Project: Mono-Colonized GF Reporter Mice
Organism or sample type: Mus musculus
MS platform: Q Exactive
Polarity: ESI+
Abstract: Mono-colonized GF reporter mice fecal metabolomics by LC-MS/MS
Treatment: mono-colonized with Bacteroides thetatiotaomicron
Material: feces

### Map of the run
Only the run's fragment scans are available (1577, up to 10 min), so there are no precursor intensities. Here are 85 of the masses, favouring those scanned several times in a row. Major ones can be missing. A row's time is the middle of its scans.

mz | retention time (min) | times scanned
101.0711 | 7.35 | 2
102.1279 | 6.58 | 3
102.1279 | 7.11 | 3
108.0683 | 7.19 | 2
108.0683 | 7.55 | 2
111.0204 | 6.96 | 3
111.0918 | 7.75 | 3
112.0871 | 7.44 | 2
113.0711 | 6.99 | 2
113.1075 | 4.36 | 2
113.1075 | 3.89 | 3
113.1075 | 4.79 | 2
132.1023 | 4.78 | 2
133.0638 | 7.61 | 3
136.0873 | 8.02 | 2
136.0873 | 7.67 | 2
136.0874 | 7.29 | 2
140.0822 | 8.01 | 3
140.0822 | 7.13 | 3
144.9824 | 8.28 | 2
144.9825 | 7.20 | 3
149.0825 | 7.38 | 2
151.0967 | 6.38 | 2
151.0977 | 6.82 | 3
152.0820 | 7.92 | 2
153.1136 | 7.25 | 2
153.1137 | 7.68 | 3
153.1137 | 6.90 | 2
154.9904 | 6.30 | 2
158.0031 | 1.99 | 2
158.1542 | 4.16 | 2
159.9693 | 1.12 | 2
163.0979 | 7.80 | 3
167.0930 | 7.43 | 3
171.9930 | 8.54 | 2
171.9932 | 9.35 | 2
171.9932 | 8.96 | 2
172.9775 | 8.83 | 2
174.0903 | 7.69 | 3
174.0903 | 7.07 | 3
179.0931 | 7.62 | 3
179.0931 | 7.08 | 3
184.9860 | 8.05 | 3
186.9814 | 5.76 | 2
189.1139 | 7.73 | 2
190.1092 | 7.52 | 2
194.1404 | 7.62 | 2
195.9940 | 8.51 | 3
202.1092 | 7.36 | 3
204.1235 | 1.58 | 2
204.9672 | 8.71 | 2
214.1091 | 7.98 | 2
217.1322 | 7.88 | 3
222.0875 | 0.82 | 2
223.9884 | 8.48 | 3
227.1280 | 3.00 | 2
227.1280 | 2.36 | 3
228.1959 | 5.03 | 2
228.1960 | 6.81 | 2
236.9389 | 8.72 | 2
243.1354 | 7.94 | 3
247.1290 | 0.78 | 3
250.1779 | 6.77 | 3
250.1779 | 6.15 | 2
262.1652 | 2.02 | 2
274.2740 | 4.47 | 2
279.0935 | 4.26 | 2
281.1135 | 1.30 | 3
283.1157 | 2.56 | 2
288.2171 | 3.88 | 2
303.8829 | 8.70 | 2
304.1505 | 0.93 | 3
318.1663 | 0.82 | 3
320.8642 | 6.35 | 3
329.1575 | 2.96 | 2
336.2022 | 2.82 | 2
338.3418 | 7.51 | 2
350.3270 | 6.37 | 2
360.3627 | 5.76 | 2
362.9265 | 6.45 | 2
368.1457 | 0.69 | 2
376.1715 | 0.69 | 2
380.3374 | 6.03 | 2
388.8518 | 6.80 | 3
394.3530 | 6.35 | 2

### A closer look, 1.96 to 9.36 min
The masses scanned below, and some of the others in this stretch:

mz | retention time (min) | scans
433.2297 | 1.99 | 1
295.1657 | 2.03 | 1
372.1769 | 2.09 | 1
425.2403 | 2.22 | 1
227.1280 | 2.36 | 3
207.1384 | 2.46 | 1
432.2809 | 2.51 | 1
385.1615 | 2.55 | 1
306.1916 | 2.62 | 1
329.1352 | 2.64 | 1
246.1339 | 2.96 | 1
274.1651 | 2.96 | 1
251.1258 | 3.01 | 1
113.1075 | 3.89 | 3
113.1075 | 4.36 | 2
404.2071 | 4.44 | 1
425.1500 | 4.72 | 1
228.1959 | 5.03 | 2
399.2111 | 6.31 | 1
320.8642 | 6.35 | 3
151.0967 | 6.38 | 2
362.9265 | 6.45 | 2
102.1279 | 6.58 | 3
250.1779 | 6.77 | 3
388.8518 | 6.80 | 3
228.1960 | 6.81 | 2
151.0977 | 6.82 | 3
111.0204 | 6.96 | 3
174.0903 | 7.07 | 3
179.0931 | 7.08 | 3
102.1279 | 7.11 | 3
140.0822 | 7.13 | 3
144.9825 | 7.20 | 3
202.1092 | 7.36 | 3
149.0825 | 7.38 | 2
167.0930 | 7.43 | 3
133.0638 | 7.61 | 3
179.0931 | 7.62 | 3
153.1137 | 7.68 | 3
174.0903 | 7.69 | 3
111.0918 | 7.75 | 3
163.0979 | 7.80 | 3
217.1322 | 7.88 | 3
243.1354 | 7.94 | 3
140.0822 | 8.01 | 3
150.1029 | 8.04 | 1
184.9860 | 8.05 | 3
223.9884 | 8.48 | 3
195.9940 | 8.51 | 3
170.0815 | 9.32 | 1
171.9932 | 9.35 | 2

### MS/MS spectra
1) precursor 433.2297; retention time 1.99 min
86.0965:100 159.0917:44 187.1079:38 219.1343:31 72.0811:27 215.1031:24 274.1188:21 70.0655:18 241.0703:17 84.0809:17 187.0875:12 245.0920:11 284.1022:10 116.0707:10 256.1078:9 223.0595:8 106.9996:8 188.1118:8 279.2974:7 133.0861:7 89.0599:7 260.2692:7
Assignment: Ion C18H33N4O8+, likely [M+H]+ of C18H32N4O8; structure open. Confidence 0.92. Likely class: Polypeptides. This scan alone may not settle the call.
Peak assignments: m/z 241.0703 C11H13O6+; m/z 219.1343 C9H19N2O4+; m/z 215.1031 C9H15N2O4+; m/z 187.1079 C8H15N2O3+; m/z 187.0875 C11H11N2O+; m/z 159.0917 C10H11N2+; m/z 133.0861 C6H13O3+; m/z 116.0707 C5H10NO2+; m/z 89.0599 C4H9O2+; m/z 86.0965 C5H12N+; m/z 84.0809 C5H10N+; m/z 72.0811 C4H10N+; m/z 70.0655 C4H8N+

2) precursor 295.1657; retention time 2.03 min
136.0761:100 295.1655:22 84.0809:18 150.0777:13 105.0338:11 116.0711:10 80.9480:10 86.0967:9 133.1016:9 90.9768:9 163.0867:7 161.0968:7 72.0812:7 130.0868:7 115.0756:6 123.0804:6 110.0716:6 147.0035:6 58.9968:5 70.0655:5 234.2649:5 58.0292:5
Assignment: [M+H]+ of C15H22N2O4; a weak lead is H-Tyr-Ile-OH, CCC(C)C(NC(=O)C(N)Cc1ccc(O)cc1)C(=O)O or something close to it. Confidence 0.64. Likely class: Carboxylic acids and derivatives.
Peak assignments: m/z 295.1655 C15H23N2O4+ (precursor); m/z 163.0867 C9H11N2O+; m/z 161.0968 C11H13O+; m/z 136.0761 C8H10NO+; m/z 133.1016 C10H13+; m/z 130.0868 C6H12NO2+; m/z 123.0804 C8H11O+; m/z 116.0711 C5H10NO2+; m/z 115.0756 C6H11O2+; m/z 105.0338 C7H5O+; m/z 86.0967 C5H12N+; m/z 84.0809 C5H10N+; m/z 72.0812 C4H10N+; m/z 70.0655 C4H8N+; m/z 58.0292 C2H4NO+
Ranked candidates for C15H22N2O4 [M+H]+: H-Tyr-Ile-OH, CCC(C)C(NC(=O)C(N)Cc1ccc(O)cc1)C(=O)O, p=19%; H-Tyr-Leu-OH, CC(C)CC(NC(=O)C(N)Cc1ccc(O)cc1)C(=O)O, p=7%; H-Leu-Tyr-OH, CC(C)CC(N)C(=O)NC(Cc1ccc(O)cc1)C(=O)O, p=4%; CC(C)CC(N)C(=O)OC(=O)C(N)Cc1ccc(O)cc1, p=3%; none of these, p=67%

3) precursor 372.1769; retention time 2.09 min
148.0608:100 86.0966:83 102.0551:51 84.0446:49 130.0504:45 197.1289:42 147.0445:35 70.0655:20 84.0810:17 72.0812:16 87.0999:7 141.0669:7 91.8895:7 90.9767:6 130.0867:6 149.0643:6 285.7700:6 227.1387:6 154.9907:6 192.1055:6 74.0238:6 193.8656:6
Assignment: Ion C16H26N3O7+, likely [M+H]+ of C16H25N3O7; structure open. Confidence 0.90. Likely class: Polypeptides.
Peak assignments: m/z 227.1387 C11H19N2O3+; m/z 197.1289 C10H17N2O2+; m/z 148.0608 C5H10NO4+; m/z 147.0445 C9H7O2+; m/z 141.0669 C6H9N2O2+; m/z 130.0867 C6H12NO2+; m/z 130.0504 C5H8NO3+; m/z 102.0551 C4H8NO2+; m/z 86.0966 C5H12N+; m/z 84.0810 C5H10N+; m/z 84.0446 C4H6NO+; m/z 74.0238 C2H4NO2+; m/z 72.0812 C4H10N+; m/z 70.0655 C4H8N+
Ranked candidates: CC(C)CC(NC(=O)C1CCC(=O)N1)C(=O)NC(CCC(=O)O)C(=O)O as [M+H]+ (in silico), p=15%; Glu-Leu-Glu, CC(C)CC(NC(=O)C(N)CCC(=O)O)C(=O)NC(CCC(=O)O)C(=O)O as [M+H-H2O]+, p=10%; none of these, p=75%

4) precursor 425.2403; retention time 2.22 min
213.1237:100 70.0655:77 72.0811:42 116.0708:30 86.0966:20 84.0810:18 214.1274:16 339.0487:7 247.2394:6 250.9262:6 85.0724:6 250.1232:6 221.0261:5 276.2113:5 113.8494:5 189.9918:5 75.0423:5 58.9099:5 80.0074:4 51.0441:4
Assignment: The ion is C20H33N4O6+. Confidence 0.99. Likely class: Polypeptides.
Peak assignments: m/z 250.1232 C17H16NO+; m/z 213.1237 C10H17N2O3+; m/z 116.0708 C5H10NO2+; m/z 86.0966 C5H12N+; m/z 84.0810 C5H10N+; m/z 72.0811 C4H10N+; m/z 70.0655 C4H8N+

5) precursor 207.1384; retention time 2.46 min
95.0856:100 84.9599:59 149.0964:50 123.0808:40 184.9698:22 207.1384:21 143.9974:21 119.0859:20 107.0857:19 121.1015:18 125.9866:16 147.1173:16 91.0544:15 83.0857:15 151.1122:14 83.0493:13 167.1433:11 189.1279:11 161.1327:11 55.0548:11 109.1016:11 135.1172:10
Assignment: The ion is C13H19O2+. Confidence 0.98.
Peak assignments: m/z 207.1384 C13H19O2+ (precursor); m/z 189.1279 C13H17O+; m/z 161.1327 C12H17+; m/z 151.1122 C10H15O+; m/z 149.0964 C10H13O+; m/z 147.1173 C11H15+; m/z 135.1172 C10H15+; m/z 123.0808 C8H11O+; m/z 121.1015 C9H13+; m/z 119.0859 C9H11+; m/z 109.1016 C8H13+; m/z 107.0857 C8H11+; m/z 95.0856 C7H11+; m/z 91.0544 C7H7+; m/z 83.0857 C6H11+; m/z 83.0493 C5H7O+; m/z 55.0548 C4H7+

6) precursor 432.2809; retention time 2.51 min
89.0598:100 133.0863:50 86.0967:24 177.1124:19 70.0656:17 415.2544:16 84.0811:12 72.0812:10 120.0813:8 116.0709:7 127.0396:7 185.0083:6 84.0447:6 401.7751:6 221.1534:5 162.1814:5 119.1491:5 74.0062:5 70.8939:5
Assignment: The ion is C18H42NO10+. Confidence 1.00. Likely class: Organooxygen compounds.
Peak assignments: m/z 415.2544 C18H39O10+; m/z 221.1534 C14H21O2+; m/z 177.1124 C8H17O4+; m/z 133.0863 C6H13O3+; m/z 127.0396 C6H7O3+; m/z 89.0598 C4H9O2+

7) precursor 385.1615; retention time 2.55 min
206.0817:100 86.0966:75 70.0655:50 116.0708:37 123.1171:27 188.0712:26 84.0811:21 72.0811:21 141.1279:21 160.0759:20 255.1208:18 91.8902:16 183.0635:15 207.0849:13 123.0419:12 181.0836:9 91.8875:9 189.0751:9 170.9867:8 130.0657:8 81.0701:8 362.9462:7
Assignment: Ion C17H25N2O8+, likely [M+NH4]+ of C17H21NO8; structure open. This scan alone may not settle the call. Confidence 0.88.
Peak assignments: m/z 206.0817 C11H12NO3+; m/z 188.0712 C11H10NO2+; m/z 160.0759 C10H10NO+; m/z 141.1279 C9H17O+; m/z 130.0657 C9H8N+; m/z 123.1171 C9H15+; m/z 116.0708 C5H10NO2+; m/z 86.0966 C5H12N+; m/z 84.0811 C5H10N+; m/z 81.0701 C6H9+; m/z 72.0811 C4H10N+; m/z 70.0655 C4H8N+

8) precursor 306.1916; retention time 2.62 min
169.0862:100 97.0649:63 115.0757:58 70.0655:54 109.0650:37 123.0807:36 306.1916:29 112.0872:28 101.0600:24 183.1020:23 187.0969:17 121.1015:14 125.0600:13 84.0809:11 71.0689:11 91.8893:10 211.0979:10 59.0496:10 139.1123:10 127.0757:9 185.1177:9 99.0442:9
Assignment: Ion formula probably C14H28NO6+. Another ion of the same compound would help confirm this. Confidence 0.67.
Peak assignments: m/z 306.1916 C14H28NO6+ (precursor); m/z 211.0979 C11H15O4+; m/z 187.0969 C9H15O4+; m/z 185.1177 C10H17O3+; m/z 139.1123 C9H15O+; m/z 127.0757 C7H11O2+; m/z 125.0600 C7H9O2+; m/z 123.0807 C8H11O+; m/z 121.1015 C9H13+; m/z 115.0757 C6H11O2+; m/z 109.0650 C7H9O+; m/z 101.0600 C5H9O2+; m/z 99.0442 C5H7O2+; m/z 97.0649 C6H9O+; m/z 84.0809 C5H10N+; m/z 70.0655 C4H8N+; m/z 59.0496 C3H7O+

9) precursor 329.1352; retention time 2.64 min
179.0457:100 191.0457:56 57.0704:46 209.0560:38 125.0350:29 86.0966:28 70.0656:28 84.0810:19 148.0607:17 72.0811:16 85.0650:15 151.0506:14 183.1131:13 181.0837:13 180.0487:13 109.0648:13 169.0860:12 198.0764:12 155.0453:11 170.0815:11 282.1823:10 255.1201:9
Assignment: Ion C14H21N2O7+, likely [M+H]+ of C14H20N2O7; structure open. Confidence 0.93.
Peak assignments: m/z 209.0560 C9H9N2O4+; m/z 198.0764 C9H12NO4+; m/z 183.1131 C9H15N2O2+; m/z 179.0457 C8H7N2O3+; m/z 170.0815 C8H12NO3+; m/z 169.0860 C9H13O3+; m/z 155.0453 C6H7N2O3+; m/z 151.0506 C7H7N2O2+; m/z 148.0607 C5H10NO4+; m/z 125.0350 C5H5N2O2+; m/z 109.0648 C7H9O+; m/z 86.0966 C5H12N+; m/z 85.0650 C5H9O+; m/z 84.0810 C5H10N+; m/z 72.0811 C4H10N+; m/z 70.0656 C4H8N+; m/z 57.0704 C4H9+

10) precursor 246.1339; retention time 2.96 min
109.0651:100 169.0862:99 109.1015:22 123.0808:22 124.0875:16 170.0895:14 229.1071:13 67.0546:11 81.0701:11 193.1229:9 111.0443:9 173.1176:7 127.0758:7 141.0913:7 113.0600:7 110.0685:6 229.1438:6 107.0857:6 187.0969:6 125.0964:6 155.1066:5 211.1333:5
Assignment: Ion C11H20NO5+, likely [M+NH4]+ of C11H16O5; structure open. Confidence 0.95.
Peak assignments: m/z 229.1071 C11H17O5+; m/z 187.0969 C9H15O4+; m/z 173.1176 C9H17O3+; m/z 169.0862 C9H13O3+; m/z 155.1066 C9H15O2+; m/z 141.0913 C8H13O2+; m/z 127.0758 C7H11O2+; m/z 125.0964 C8H13O+; m/z 123.0808 C8H11O+; m/z 113.0600 C6H9O2+; m/z 111.0443 C6H7O2+; m/z 109.1015 C8H13+; m/z 109.0651 C7H9O+; m/z 107.0857 C8H11+; m/z 81.0701 C6H9+; m/z 67.0546 C5H7+

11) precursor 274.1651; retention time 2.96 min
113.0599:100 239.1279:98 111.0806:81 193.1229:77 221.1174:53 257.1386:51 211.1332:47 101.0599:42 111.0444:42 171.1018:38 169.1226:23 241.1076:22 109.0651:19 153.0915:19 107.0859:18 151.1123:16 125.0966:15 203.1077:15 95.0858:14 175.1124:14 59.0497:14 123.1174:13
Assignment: The ion is C13H24NO5+. Confidence 1.00.
Peak assignments: m/z 257.1386 C13H21O5+; m/z 239.1279 C13H19O4+; m/z 221.1174 C13H17O3+; m/z 211.1332 C12H19O3+; m/z 203.1077 C13H15O2+; m/z 193.1229 C12H17O2+; m/z 175.1124 C12H15O+; m/z 171.1018 C9H15O3+; m/z 169.1226 C10H17O2+; m/z 153.0915 C9H13O2+; m/z 151.1123 C10H15O+; m/z 125.0966 C8H13O+; m/z 123.1174 C9H15+; m/z 113.0599 C6H9O2+; m/z 111.0806 C7H11O+; m/z 111.0444 C6H7O2+; m/z 109.0651 C7H9O+; m/z 107.0859 C8H11+; m/z 101.0599 C5H9O2+; m/z 95.0858 C7H11+; m/z 59.0497 C3H7O+

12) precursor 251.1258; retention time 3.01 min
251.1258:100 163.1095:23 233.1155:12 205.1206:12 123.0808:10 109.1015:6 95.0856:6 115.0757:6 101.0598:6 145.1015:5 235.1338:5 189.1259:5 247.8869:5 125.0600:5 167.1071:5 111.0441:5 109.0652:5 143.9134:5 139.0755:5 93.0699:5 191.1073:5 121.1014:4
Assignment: Ion C12H20NaO4+, likely [M+Na]+ of C12H20O4; structure open. Confidence 1.00.
Peak assignments: m/z 251.1258 C12H20NaO4+ (precursor); m/z 233.1155 C12H18NaO3+; m/z 205.1206 C11H18NaO2+; m/z 191.1073 C12H15O2+; m/z 189.1259 C11H18NaO+; m/z 167.1071 C10H15O2+; m/z 163.1095 C9H16NaO+; m/z 145.1015 C11H13+; m/z 139.0755 C8H11O2+; m/z 125.0600 C7H9O2+; m/z 123.0808 C8H11O+; m/z 121.1014 C9H13+; m/z 115.0757 C6H11O2+; m/z 111.0441 C6H7O2+; m/z 109.1015 C8H13+; m/z 109.0652 C7H9O+; m/z 101.0598 C5H9O2+; m/z 95.0856 C7H11+; m/z 93.0699 C7H9+

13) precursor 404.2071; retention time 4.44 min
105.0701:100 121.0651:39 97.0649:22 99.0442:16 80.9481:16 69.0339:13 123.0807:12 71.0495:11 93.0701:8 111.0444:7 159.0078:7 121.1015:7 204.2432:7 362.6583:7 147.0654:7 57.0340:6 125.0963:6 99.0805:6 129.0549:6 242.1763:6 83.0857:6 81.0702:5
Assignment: Ion formula probably C22H30NO6+. Confidence 0.81.
Peak assignments: m/z 242.1763 C13H24NO3+; m/z 147.0654 C6H11O4+; m/z 129.0549 C6H9O3+; m/z 125.0963 C8H13O+; m/z 123.0807 C8H11O+; m/z 121.1015 C9H13+; m/z 121.0651 C8H9O+; m/z 111.0444 C6H7O2+; m/z 105.0701 C8H9+; m/z 99.0805 C6H11O+; m/z 99.0442 C5H7O2+; m/z 97.0649 C6H9O+; m/z 93.0701 C7H9+; m/z 83.0857 C6H11+; m/z 81.0702 C6H9+; m/z 71.0495 C4H7O+; m/z 69.0339 C4H5O+; m/z 57.0340 C3H5O+
Ranked candidates for C22H26O6 [M+NH4]+: Cc1ccc(C2OC3COC(c4ccc(C)cc4)OC3C(C(O)CO)O2)cc1, p=14%; none of these, p=86%

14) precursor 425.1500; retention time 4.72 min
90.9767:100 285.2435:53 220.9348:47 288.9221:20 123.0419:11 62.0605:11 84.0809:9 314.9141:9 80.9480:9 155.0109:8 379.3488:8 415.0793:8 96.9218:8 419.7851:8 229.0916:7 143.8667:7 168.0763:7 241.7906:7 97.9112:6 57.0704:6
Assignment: By mass alone: 84.0809 C5H10N+, 62.0605 C2H8NO+, 57.0704 C4H9+. Formula: undetermined. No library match.

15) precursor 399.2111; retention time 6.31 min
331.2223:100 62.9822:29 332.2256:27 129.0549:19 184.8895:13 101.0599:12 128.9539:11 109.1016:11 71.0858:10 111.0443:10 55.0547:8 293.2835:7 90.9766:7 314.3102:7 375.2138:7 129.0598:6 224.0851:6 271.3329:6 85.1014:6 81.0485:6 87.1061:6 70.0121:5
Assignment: By mass alone: 129.0549 C6H9O3+, 111.0443 C6H7O2+, 109.1016 C8H13+, 101.0599 C5H9O2+, 85.1014 C6H13+, 71.0858 C5H11+, 55.0547 C4H7+. Formula: undetermined. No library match.

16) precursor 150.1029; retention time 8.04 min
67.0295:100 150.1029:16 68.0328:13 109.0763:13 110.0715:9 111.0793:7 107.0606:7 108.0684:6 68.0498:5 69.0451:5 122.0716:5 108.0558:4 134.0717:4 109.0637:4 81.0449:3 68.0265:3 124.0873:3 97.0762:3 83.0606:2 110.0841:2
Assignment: Ion formula probably C8H12N3+. Possibly formed in the source. Confidence 0.72.
Peak assignments: m/z 150.1029 C8H12N3+ (precursor); m/z 134.0717 C7H8N3+; m/z 122.0716 C6H8N3+; m/z 110.0715 C5H8N3+; m/z 109.0763 C6H9N2+; m/z 108.0558 C5H6N3+; m/z 107.0606 C6H7N2+; m/z 69.0451 C3H5N2+; m/z 68.0498 C4H6N+; m/z 67.0295 C3H3N2+

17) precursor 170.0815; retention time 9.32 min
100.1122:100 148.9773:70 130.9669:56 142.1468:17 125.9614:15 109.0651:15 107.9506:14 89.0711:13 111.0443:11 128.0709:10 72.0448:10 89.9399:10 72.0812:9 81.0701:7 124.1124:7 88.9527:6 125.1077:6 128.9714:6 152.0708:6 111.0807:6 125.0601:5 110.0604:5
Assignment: The ion is C8H12NO3+. This scan alone may not settle the call. Some main peaks are unassigned, so the spectrum may be mixed.

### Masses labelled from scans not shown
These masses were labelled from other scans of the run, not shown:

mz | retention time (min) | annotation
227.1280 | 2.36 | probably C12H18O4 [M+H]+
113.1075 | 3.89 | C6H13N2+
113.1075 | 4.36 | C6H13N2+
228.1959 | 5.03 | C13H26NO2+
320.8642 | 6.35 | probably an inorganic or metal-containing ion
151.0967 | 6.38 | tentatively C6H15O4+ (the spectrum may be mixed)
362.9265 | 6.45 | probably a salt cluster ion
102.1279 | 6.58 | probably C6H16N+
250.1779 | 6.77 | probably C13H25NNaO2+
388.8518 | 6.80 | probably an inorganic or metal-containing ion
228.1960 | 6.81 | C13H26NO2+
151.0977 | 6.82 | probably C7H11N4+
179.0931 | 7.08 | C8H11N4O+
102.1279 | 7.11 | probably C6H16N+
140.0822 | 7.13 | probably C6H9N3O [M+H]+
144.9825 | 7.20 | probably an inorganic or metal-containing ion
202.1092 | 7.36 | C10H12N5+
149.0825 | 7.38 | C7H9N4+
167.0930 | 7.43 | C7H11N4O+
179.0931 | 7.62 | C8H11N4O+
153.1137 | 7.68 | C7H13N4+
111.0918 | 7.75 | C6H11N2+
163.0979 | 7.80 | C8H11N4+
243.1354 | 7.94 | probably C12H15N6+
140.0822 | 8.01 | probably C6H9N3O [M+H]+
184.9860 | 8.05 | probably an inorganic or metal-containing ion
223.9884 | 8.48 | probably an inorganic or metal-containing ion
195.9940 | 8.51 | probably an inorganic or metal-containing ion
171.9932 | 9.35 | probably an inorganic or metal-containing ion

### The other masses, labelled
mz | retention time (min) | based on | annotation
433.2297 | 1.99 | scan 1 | probably C18H32N4O8 [M+H]+
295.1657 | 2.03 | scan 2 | tentatively H-Tyr-Ile-OH or an isomer, C15H22N2O4 [M+H]+
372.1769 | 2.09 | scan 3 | probably C16H25N3O7 [M+H]+
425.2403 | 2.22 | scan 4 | C20H33N4O6+
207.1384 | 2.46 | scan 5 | C13H19O2+
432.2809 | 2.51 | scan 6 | C18H42NO10+
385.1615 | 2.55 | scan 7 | probably C17H21NO8 [M+NH4]+
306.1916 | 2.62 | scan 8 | tentatively C14H28NO6+
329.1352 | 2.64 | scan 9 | probably C14H20N2O7 [M+H]+
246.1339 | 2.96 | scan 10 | probably C11H16O5 [M+NH4]+
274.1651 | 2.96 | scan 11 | C13H24NO5+
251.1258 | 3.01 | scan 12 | probably C12H20O4 [M+Na]+
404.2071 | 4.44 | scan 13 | tentatively C22H30NO6+
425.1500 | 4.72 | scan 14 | unlabelled
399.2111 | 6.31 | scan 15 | unlabelled
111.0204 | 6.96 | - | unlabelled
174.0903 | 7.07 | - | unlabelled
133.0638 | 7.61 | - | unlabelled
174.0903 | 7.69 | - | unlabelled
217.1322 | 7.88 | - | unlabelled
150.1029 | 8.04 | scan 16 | tentatively C8H12N3+
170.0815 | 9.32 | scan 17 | probably C8H12NO3+ (the spectrum may be mixed)